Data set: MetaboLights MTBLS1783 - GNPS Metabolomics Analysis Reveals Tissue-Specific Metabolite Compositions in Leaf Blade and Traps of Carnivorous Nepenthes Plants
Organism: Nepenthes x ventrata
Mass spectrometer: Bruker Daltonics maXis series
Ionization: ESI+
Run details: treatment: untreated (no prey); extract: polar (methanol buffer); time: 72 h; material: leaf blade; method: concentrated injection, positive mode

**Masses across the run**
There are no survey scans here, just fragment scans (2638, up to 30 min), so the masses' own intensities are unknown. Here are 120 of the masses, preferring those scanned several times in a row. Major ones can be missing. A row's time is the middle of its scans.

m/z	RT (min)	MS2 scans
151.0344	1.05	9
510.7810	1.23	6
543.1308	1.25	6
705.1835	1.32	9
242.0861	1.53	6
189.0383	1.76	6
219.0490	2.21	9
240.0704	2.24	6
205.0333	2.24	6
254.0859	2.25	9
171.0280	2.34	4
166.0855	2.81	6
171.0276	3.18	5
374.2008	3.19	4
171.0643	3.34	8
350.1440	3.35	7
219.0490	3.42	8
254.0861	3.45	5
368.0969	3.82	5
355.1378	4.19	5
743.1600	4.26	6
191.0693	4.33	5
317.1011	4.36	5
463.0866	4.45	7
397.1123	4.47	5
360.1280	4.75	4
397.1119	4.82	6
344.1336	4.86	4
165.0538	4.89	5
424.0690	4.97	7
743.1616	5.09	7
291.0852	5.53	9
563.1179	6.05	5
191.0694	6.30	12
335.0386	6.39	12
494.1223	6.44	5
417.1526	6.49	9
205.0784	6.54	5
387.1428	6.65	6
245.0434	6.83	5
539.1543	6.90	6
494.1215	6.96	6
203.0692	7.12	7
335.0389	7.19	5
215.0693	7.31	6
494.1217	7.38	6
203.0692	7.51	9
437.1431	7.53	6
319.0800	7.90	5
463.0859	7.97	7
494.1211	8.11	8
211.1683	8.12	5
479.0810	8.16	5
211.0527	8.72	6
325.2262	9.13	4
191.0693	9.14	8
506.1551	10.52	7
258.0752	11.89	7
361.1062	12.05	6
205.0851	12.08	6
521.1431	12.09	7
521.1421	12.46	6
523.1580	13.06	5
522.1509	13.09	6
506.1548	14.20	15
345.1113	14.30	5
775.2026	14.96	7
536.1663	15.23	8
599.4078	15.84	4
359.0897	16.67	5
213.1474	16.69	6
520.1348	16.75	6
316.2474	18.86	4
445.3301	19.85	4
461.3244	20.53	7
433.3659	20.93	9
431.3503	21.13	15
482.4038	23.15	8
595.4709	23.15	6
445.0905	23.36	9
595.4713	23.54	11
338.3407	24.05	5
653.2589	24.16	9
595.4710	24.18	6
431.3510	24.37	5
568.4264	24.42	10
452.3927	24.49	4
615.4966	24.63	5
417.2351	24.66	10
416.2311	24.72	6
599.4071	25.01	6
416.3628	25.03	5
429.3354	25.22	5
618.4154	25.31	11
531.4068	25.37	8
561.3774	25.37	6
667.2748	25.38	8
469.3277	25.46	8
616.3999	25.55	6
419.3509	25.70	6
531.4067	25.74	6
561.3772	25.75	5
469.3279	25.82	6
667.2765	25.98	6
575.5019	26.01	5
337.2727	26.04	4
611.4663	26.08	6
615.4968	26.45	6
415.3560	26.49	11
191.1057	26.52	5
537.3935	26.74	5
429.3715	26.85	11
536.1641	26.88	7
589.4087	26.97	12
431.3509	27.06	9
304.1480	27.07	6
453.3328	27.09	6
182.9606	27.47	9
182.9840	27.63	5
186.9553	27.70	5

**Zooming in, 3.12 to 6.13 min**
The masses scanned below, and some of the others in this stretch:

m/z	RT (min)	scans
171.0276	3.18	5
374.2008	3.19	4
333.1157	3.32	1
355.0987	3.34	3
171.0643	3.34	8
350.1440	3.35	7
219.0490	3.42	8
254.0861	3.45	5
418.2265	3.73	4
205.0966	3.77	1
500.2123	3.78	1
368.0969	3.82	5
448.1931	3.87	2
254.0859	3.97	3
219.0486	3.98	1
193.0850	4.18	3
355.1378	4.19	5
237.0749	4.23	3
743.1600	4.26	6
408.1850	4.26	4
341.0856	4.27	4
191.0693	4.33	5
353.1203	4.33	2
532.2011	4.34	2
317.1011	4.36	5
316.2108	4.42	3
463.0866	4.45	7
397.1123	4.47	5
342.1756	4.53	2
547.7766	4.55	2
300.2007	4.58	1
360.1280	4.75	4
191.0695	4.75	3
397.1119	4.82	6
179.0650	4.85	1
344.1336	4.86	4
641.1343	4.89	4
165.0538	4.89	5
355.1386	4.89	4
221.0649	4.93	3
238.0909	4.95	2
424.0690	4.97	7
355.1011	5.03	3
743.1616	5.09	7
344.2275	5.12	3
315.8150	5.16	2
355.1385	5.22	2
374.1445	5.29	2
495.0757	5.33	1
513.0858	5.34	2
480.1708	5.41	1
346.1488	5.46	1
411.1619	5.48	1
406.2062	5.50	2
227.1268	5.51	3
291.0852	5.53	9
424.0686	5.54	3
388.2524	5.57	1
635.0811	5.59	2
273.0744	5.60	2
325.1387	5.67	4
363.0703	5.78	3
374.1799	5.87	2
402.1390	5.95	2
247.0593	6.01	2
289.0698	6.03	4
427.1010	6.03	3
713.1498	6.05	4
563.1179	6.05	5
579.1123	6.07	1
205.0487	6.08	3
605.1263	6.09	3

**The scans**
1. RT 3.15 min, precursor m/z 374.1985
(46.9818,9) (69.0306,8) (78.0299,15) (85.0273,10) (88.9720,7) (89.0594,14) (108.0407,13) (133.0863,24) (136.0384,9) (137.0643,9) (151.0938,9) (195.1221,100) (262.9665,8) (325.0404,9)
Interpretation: By mass alone: 136.0384 C7H6NO2+, 89.0594 C4H9O2+. No confident formula. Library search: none.

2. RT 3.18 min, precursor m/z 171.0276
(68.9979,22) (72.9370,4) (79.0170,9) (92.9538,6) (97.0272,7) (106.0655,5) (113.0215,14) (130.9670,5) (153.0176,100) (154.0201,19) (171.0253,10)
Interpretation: Likely formula C7H6O5 ([M+H]+, ion C7H7O5+). A better scan would help confirm this.
Peaks: 68.9979 C3HO2+ loss of C4H6O3; 79.0170 C5H3O+ loss of C2H4O4; 97.0272 C5H5O2+ loss of C2H2O3; 153.0176 C7H5O4+ loss of H2O
Chance of each structure for C7H6O5 [M+H]+: Phloroglucinol carboxylic acid, O=C(O)c1c(O)cc(O)cc1O 13%; something else 87%

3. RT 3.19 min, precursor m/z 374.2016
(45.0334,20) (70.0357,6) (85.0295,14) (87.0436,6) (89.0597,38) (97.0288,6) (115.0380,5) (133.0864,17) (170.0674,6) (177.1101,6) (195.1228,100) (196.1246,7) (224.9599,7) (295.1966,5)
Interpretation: Tentatively OCCOCCOCCOCCOC1OC(CO)C(O)C(O)C1O or a related isomer (C14H28O10, [M+NH4]+).
Peaks: 45.0334 C2H5O+; 87.0436 C4H7O2+; 89.0597 C4H9O2+; 97.0288 C5H5O2+; 115.0380 C5H7O3+; 133.0864 C6H13O3+; 195.1228 C8H19O5+ loss of C6H13NO5

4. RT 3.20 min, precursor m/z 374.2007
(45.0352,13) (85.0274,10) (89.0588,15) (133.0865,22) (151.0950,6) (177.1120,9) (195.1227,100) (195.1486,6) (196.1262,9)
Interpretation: Tentatively OCCOCCOCCOCCOC1OC(CO)C(O)C(O)C1O or a related isomer (C14H28O10, [M+NH4]+). Likely class: Organooxygen compounds. A better scan would help confirm this.
Peaks: 85.0274 C4H5O2+; 89.0588 C4H9O2+; 177.1120 C8H17O4+ loss of C6H15NO6; 195.1227 C8H19O5+ loss of C6H13NO5

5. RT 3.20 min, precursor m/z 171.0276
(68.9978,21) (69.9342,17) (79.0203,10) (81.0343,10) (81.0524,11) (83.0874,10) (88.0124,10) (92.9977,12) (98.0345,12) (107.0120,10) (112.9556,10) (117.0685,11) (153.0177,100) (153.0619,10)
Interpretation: Likely formula C7H6O5 ([M+H]+, ion C7H7O5+).
Peaks: 68.9978 C3HO2+ loss of C4H6O3; 153.0177 C7H5O4+ loss of H2O
Chance of each structure for C7H6O5 [M+H]+: Phloroglucinol carboxylic acid, O=C(O)c1c(O)cc(O)cc1O 10%; something else 90%

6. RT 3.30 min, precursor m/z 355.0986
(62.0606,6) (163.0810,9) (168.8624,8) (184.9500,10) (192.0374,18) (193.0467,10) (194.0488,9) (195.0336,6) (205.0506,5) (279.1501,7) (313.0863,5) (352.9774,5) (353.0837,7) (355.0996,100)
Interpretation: Ion formula C14H20NaO9+; adduct and structure open. A better scan would help confirm this.

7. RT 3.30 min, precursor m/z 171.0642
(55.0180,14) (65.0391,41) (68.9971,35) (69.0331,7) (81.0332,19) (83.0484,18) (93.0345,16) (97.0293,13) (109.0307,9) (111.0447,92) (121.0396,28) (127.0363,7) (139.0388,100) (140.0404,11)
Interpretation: Likely formula C8H10O4 ([M+H]+, ion C8H11O4+). A better scan would help confirm this.
Peaks: 55.0180 C3H3O+ loss of C5H8O3; 65.0391 C5H5+ loss of C3H6O4; 68.9971 C3HO2+ loss of C5H10O2; 69.0331 C4H5O+ loss of C4H6O3; 81.0332 C5H5O+ loss of C3H6O3; 83.0484 C5H7O+ loss of C3H4O3; 139.0388 C7H7O3+ loss of CH4O

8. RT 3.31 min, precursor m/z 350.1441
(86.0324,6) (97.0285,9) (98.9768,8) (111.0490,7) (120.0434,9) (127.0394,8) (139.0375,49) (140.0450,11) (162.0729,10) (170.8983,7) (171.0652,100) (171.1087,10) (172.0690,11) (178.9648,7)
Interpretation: Likely formula C14H20O9 ([M+NH4]+, ion C14H24NO9+). A better scan would help confirm this.
Peaks: 97.0285 C5H5O2+; 127.0394 C6H7O3+; 139.0375 C7H7O3+; 171.0652 C8H11O4+ loss of C6H13NO5
Chance of each structure for C14H20O9 [M+NH4]+: Koaburaside, COc1cc(OC2OC(CO)C(O)C(O)C2O)cc(OC)c1O 18%; COc1ccc(O)c(OC2OC(CO)C(O)C(O)C2O)c1OC 6%; COc1cc(OC2OC(CO)C(O)C(O)C2O)cc(O)c1OC 5%; Leonuriside A, COc1cc(O)cc(OC)c1OC1OC(CO)C(O)C(O)C1O 3%; something else 68%

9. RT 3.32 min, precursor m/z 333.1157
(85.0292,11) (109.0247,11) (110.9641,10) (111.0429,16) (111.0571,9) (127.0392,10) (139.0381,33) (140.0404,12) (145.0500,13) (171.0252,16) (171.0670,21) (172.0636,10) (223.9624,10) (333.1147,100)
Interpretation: By mass alone: 145.0500 C7H5N4+, 139.0381 C7H7O3+. No confident formula. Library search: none.

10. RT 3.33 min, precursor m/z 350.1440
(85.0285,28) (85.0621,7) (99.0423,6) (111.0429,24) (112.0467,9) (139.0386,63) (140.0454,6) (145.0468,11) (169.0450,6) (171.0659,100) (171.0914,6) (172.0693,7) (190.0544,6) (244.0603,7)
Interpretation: Likely formula C14H20O9 ([M+NH4]+, ion C14H24NO9+). A better scan would help confirm this.
Peaks: 85.0285 C4H5O2+; 111.0429 C6H7O2+; 139.0386 C7H7O3+
Chance of each structure for C14H20O9 [M+NH4]+: Koaburaside, COc1cc(OC2OC(CO)C(O)C(O)C2O)cc(OC)c1O 28%; COc1ccc(O)c(OC2OC(CO)C(O)C(O)C2O)c1OC 11%; COc1cc(OC2OC(CO)C(O)C(O)C2O)cc(O)c1OC 8%; COc1cccc(OOC2OC(CO)C(O)C(O)C2O)c1OC 3%; something else 50%

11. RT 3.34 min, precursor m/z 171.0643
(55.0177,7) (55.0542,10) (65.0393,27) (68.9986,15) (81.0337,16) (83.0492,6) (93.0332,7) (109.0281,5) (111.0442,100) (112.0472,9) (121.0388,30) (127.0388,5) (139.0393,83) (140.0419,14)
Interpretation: Likely formula C8H10O4 ([M+H]+, ion C8H11O4+). A better scan would help confirm this.
Peaks: 55.0177 C3H3O+ loss of C5H8O3; 55.0542 C4H7+ loss of C4H4O4; 65.0393 C5H5+ loss of C3H6O4; 81.0337 C5H5O+ loss of C3H6O3; 83.0492 C5H7O+ loss of C3H4O3; 93.0332 C6H5O+ loss of C2H6O3; 109.0281 C6H5O2+ loss of C2H6O2; 111.0442 C6H7O2+ loss of C2H4O2; 127.0388 C6H7O3+ loss of C2H4O; 139.0393 C7H7O3+ loss of CH4O

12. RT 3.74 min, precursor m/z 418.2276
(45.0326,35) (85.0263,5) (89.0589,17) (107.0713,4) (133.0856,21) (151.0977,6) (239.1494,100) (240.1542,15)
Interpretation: By mass alone: 151.0977 C7H11N4+, 133.0856 C6H13O3+, 89.0589 C4H9O2+. Possible markers: 133.0856 (polyethylene glycol unit), 89.0589 (polyethylene glycol unit). No confident formula. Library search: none.

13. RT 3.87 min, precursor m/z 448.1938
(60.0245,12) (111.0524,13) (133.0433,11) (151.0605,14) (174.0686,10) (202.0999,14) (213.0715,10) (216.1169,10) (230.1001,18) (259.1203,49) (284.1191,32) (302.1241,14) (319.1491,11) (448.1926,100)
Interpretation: By mass alone: 151.0605 C6H7N4O+. No confident formula. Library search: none.

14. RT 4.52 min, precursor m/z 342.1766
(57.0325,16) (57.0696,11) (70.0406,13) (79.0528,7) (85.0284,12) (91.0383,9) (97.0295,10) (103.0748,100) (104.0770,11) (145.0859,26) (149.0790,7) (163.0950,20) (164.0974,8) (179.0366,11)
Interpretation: By mass alone: 145.0859 C7H13O3+, 103.0748 C5H11O2+, 91.0383 C3H7O3+, 85.0284 C4H5O2+, 57.0696 C4H9+. No confident formula. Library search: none.

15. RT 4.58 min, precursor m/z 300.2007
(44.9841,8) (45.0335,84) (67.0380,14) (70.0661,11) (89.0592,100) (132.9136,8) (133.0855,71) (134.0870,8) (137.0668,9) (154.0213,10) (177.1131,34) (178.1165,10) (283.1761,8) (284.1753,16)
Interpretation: [M+NH4]+ of C12H26O7, probably Hexaethylene glycol, OCCOCCOCCOCCOCCOCCO.
Peaks: 45.0335 C2H5O+; 89.0592 C4H9O2+ (*CCOCCO); 133.0855 C6H13O3+ (*CCOCCOCCO)
Chance of each structure for C12H26O7 [M+NH4]+: Hexaethylene glycol, OCCOCCOCCOCCOCCOCCO 87%; something else 13%

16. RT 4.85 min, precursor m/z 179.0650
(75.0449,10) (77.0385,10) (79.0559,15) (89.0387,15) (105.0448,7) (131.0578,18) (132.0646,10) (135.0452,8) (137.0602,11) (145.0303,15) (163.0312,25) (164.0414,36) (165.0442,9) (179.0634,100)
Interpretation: By mass alone: 132.0646 C5H10NO3+, 105.0448 C6H5N2+, 89.0387 C7H5+, 77.0385 C6H5+. No confident formula. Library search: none.

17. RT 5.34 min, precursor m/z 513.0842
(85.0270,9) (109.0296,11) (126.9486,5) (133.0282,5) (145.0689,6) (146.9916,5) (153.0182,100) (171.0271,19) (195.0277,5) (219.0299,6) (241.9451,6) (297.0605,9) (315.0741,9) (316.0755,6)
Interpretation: Best ion formula, uncertain: C21H21O15+.
Peaks: 133.0282 C8H5O2+; 146.9916 C4H3O6+; 153.0182 C7H5O4+; 195.0277 C9H7O5+; 297.0605 C13H13O8+

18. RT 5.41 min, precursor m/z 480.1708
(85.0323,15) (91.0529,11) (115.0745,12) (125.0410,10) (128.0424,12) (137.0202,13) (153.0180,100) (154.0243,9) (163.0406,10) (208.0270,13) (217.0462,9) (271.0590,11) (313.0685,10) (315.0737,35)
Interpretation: Best ion formula, uncertain: C19H30NO13+. A better scan would help confirm this.
Peaks: 91.0529 C7H7+; 115.0745 C6H11O2+; 153.0180 C7H5O4+; 315.0737 C16H13NO6+•

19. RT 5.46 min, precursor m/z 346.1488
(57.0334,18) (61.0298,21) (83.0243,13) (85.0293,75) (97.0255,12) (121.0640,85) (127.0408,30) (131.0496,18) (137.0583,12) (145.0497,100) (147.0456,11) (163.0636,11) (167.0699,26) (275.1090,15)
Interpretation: Ion formula C15H24NO8+; adduct and structure open. A better scan would help confirm this.
Peaks: 57.0334 C3H5O+; 121.0640 C8H9O+; 131.0496 C9H7O+; 137.0583 C8H9O2+; 145.0497 C6H9O4+; 167.0699 C9H11O3+ loss of C6H13NO5

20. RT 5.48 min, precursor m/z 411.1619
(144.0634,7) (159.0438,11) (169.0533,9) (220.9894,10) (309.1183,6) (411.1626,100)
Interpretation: Best ion formula, uncertain: C18H28NaO9+. This ion alone may not settle the call.

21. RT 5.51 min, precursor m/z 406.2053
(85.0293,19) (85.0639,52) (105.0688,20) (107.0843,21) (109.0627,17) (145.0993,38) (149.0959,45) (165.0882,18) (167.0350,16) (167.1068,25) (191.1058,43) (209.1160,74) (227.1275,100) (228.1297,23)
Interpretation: Tentatively 12:4+3O fatty acyl hexoside, O=C(O)CC1CCC(=O)C1CC=CCCOC1OC(CO)C(O)C(O)C1O or a related isomer (C18H28O9, [M+NH4]+).
Peaks: 85.0639 C5H9O+; 105.0688 C8H9+; 107.0843 C8H11+; 149.0959 C10H13O+; 167.1068 C10H15O2+; 191.1058 C12H15O2+; 209.1160 C12H17O3+ loss of C6H15NO6; 227.1275 C12H19O4+ loss of C6H13NO5
Chance of each structure for C18H28O9 [M+NH4]+: 12:4+3O fatty acyl hexoside, O=C(O)CC1CCC(=O)C1CC=CCCOC1OC(CO)C(O)C(O)C1O 17%; O=C(O)CC1CCC(=O)C1CC=CCCOC1C(CO)OC(O)C(O)C1O 13%; beta-Glucopyranosyl-11-hydroxyjasmonic acid, CC(C=CCC1C(=O)CCC1CC(=O)O)OC1OC(CO)C(O)C(O)C1O 7%; something else 63%

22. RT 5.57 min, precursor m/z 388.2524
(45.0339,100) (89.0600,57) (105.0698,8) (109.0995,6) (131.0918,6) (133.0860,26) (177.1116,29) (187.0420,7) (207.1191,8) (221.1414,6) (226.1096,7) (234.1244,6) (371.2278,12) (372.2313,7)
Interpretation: [M+NH4]+ of C16H34O9, probably Octaethylene glycol, OCCOCCOCCOCCOCCOCCOCCOCCO. Likely class: Organooxygen compounds.
Peaks: 45.0339 C2H5O+; 89.0600 C4H9O2+ (*CCOCCO); 105.0698 C8H9+; 133.0860 C6H13O3+ (*CCOCCOCCO); 177.1116 C8H17O4+ (*CCOCCOCCOCCO)
Chance of each structure for C16H34O9 [M+NH4]+: Octaethylene glycol, OCCOCCOCCOCCOCCOCCOCCOCCO 83%; something else 17%

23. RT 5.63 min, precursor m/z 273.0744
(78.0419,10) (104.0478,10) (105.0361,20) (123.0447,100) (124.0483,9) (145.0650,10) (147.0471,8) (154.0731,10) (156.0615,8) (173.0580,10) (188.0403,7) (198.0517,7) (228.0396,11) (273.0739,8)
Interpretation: Ion formula C15H13O5+; adduct and structure open. A better scan would help confirm this.

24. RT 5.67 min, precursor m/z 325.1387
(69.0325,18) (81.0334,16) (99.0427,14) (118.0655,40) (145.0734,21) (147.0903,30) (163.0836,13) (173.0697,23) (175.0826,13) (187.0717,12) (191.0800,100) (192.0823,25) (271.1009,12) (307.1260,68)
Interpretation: Tentatively Quinoxalinedione + 2Methyl +, Cc1cc2[nH]c(=O)c(=O)n(CC(O)C(O)C(O)CO)c2cc1C or a related isomer (C15H20N2O6, [M+H]+).
Peaks: 69.0325 C4H5O+; 81.0334 C5H5O+; 118.0655 C8H8N+; 147.0903 C9H11N2+ loss of C6H10O6; 173.0697 C10H9N2O+ loss of C5H12O5; 187.0717 C7H11N2O4+ loss of C8H10O2; 191.0800 C10H11N2O2+ loss of C5H10O4
Chance of each structure for C15H20N2O6 [M+H]+: Quinoxalinedione + 2Methyl +, Cc1cc2[nH]c(=O)c(=O)n(CC(O)C(O)C(O)CO)c2cc1C 43%; Cc1cc2[nH]c(=O)c(=O)n(C(O)C(O)C(O)CCO)c2cc1C (in silico) 3%; something else 54%

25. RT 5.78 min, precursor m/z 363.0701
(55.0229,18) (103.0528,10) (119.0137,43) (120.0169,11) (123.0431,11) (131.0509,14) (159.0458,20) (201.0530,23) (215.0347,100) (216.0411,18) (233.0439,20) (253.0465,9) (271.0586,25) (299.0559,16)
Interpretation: Best ion formula, uncertain: C17H15O9+. A better scan would help confirm this.

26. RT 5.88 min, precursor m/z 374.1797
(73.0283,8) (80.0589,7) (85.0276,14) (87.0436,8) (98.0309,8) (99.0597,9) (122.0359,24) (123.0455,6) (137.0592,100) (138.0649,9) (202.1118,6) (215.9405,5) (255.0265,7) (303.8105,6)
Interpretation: Tentatively Zingerone I(2)-glucopyranoside, COc1cc(CCC(C)=O)ccc1OC1OC(CO)C(O)C(O)C1O or a related isomer (C17H24O8, [M+NH4]+). Likely class: Organooxygen compounds. A better scan would help confirm this.
Peaks: 73.0283 C3H5O2+; 85.0276 C4H5O2+; 87.0436 C4H7O2+; 122.0359 C7H6O2+•; 137.0592 C8H9O2+

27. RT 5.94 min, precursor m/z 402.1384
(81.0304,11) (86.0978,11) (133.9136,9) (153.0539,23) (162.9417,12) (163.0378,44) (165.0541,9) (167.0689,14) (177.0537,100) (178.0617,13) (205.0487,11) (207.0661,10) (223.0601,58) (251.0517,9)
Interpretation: Likely formula C17H20O10 ([M+NH4]+, ion C17H24NO10+).
Peaks: 153.0539 C8H9O3+; 163.0378 C9H7O3+; 165.0541 C9H9O3+; 167.0689 C9H11O3+; 177.0537 C10H9O3+; 178.0617 C10H10O3+•; 205.0487 C11H9O4+ loss of C6H15NO6; 223.0601 C11H11O5+ loss of C6H13NO5

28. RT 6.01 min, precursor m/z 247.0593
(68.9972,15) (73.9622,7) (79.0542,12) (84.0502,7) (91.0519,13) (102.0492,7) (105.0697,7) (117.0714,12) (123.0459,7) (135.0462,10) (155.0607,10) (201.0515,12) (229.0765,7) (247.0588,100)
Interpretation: Ion formula C13H11O5+; adduct and structure open.

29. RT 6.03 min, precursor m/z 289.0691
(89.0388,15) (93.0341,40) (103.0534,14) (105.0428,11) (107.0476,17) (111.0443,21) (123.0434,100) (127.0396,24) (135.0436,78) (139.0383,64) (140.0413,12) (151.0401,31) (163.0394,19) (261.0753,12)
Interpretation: Ion formula C15H13O6+; adduct and structure open. A better scan would help confirm this.
Peaks: 89.0388 C7H5+; 93.0341 C6H5O+ loss of C9H8O5; 103.0534 C8H7+ loss of C7H6O6; 111.0443 C6H7O2+ loss of C9H6O4; 123.0434 C7H7O2+ loss of C8H6O4; 135.0436 C8H7O2+ loss of C7H6O4; 139.0383 C7H7O3+ loss of C8H6O3; 163.0394 C9H7O3+ loss of C6H6O3; 261.0753 C14H13O5+ loss of CO
Chance of each structure for C15H12O6 [M+H]+: O=C1c2cc(O)cc(O)c2OCC1c1ccc(O)c(O)c1 6%; CC1(c2ccc(O)c(O)c2)Oc2cc(O)cc(O)c2C1=O 4%; Dalbergioidin, O=C1c2c(O)cc(O)cc2OCC1c1ccc(O)cc1O 3%; something else 87%

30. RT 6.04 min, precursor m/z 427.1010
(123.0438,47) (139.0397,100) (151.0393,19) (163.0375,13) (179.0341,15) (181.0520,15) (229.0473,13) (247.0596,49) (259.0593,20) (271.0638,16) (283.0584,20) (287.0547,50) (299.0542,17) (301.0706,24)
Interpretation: Likely formula C22H18O9 ([M+H]+, ion C22H19O9+).
Peaks: 123.0438 C7H7O2+; 151.0393 C8H7O3+; 163.0375 C9H7O3+; 179.0341 C9H7O4+; 247.0596 C13H11O5+ loss of C9H8O4; 259.0593 C14H11O5+ loss of C8H8O4; 283.0584 C16H11O5+ loss of C6H8O4; 287.0547 C15H11O6+ loss of C7H8O3; 299.0542 C16H11O6+ loss of C6H8O3; 301.0706 C16H13O6+ loss of C6H6O3

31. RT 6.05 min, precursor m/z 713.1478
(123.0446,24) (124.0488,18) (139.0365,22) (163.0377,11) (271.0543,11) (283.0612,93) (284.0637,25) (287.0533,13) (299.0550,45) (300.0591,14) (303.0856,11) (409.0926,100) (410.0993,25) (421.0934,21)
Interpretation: Likely formula C37H28O15 ([M+H]+, ion C37H29O15+).

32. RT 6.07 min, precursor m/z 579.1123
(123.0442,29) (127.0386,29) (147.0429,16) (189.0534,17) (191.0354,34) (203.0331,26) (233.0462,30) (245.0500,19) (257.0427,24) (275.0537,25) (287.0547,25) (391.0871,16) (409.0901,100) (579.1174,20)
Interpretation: By mass alone: 127.0386 C6H7O3+. No confident formula. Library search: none.

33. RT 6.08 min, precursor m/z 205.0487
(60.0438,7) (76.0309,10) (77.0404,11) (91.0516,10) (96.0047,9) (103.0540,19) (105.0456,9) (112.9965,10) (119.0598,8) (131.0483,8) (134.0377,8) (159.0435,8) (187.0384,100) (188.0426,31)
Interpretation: Ion formula C11H9O4+; adduct and structure open. A better scan would help confirm this.
Peaks: 103.0540 C8H7+ loss of C3H2O4; 131.0483 C9H7O+ loss of C2H2O3; 159.0435 C10H7O2+ loss of CH2O2; 187.0384 C11H7O3+ loss of H2O

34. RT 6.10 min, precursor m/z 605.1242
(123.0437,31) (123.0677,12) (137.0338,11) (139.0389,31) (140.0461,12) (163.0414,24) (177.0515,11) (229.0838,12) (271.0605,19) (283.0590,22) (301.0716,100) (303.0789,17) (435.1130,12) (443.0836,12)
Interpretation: Best ion formula, uncertain: C31H25O13+. A better scan would help confirm this.

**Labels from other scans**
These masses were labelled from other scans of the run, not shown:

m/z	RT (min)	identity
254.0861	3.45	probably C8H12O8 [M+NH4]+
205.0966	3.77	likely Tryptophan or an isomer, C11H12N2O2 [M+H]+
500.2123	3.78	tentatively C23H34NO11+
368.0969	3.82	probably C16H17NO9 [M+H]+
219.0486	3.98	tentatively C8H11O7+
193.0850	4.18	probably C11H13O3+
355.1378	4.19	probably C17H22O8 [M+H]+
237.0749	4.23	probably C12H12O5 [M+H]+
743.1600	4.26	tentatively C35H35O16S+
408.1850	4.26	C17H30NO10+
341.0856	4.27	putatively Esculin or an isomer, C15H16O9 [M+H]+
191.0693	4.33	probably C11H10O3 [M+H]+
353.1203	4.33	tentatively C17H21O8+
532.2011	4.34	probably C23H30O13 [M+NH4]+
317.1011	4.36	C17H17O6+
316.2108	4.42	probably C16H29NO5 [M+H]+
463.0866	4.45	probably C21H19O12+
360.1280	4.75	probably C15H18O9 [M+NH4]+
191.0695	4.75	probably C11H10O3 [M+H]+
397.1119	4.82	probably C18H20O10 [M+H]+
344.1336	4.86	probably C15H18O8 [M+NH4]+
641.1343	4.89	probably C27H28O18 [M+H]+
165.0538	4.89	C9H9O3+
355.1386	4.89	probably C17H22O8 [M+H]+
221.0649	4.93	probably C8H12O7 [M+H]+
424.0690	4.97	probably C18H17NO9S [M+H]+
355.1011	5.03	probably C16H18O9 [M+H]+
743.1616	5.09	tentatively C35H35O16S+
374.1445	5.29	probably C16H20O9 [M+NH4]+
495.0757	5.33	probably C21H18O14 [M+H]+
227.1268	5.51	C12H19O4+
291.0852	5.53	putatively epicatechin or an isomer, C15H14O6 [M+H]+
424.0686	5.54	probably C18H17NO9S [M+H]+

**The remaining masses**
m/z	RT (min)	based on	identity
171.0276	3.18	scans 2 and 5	probably C7H6O5 [M+H]+
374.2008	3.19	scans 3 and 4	tentatively OCCOCCOCCOCCOC1OC(CO)C(O)C(O)C1O or an isomer, C14H28O10 [M+NH4]+, usually a lab contaminant
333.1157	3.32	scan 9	not assigned
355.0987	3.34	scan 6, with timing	probably [M+Na]+ of the molecule that gives 350.1440 (C14H20O9)
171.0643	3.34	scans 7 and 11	probably C8H10O4 [M+H]+
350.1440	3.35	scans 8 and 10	probably C14H20O9 [M+NH4]+
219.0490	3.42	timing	probably [M+H-H2O]+ of the molecule that gives 254.0861 (C8H12O8)
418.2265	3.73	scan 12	not assigned
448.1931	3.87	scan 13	not assigned
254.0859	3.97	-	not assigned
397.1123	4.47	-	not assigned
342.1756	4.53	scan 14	not assigned
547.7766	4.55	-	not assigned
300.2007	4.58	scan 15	likely Hexaethylene glycol, C12H26O7 [M+NH4]+, usually a lab contaminant
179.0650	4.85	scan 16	not assigned
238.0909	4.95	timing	probably [M+NH4]+ of the molecule that gives 221.0649 (C8H12O7)
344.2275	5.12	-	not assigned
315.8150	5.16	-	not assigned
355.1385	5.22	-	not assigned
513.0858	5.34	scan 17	tentatively C21H21O15+
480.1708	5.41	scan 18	tentatively C19H30NO13+
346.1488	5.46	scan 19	probably C15H24NO8+
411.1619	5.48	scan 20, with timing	probably [M+Na]+ of the molecule that gives 406.2062 (tentatively 12:4+3O fatty acyl hexoside or an isomer)
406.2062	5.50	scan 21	tentatively 12:4+3O fatty acyl hexoside or an isomer, C18H28O9 [M+NH4]+
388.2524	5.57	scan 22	likely Octaethylene glycol, C16H34O9 [M+NH4]+, usually a lab contaminant
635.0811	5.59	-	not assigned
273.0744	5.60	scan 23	probably C15H13O5+
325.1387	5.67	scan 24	tentatively Quinoxalinedione + 2Methyl + or an isomer, C15H20N2O6 [M+H]+
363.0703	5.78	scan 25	tentatively C17H15O9+
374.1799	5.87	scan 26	tentatively Zingerone I(2)-glucopyranoside or an isomer, C17H24O8 [M+NH4]+
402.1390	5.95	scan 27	probably C17H20O10 [M+NH4]+
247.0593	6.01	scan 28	probably C13H11O5+
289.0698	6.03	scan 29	probably C15H13O6+
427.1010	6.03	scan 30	probably C22H18O9 [M+H]+
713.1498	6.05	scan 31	probably C37H28O15 [M+H]+
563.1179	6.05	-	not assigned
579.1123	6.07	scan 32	not assigned
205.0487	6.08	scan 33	probably C11H9O4+
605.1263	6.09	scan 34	tentatively C31H25O13+

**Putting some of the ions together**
- At 3.35 min, 2 masses probably come from one molecule, C14H20O9: 350.1440 [M+NH4]+ and 355.0987 [M+Na]+.
- At 3.45 min, 2 masses probably come from one molecule, C8H12O8: 254.0861 [M+NH4]+ and 219.0490 [M+H-H2O]+.
- At 4.93 min, 2 masses probably come from one molecule, C8H12O7: 221.0649 [M+H]+ and 238.0909 [M+NH4]+.
- At 5.50 min, 2 masses probably come from one molecule, tentatively 12:4+3O fatty acyl hexoside or an isomer (C18H28O9): 406.2062 [M+NH4]+ and 411.1619 [M+Na]+.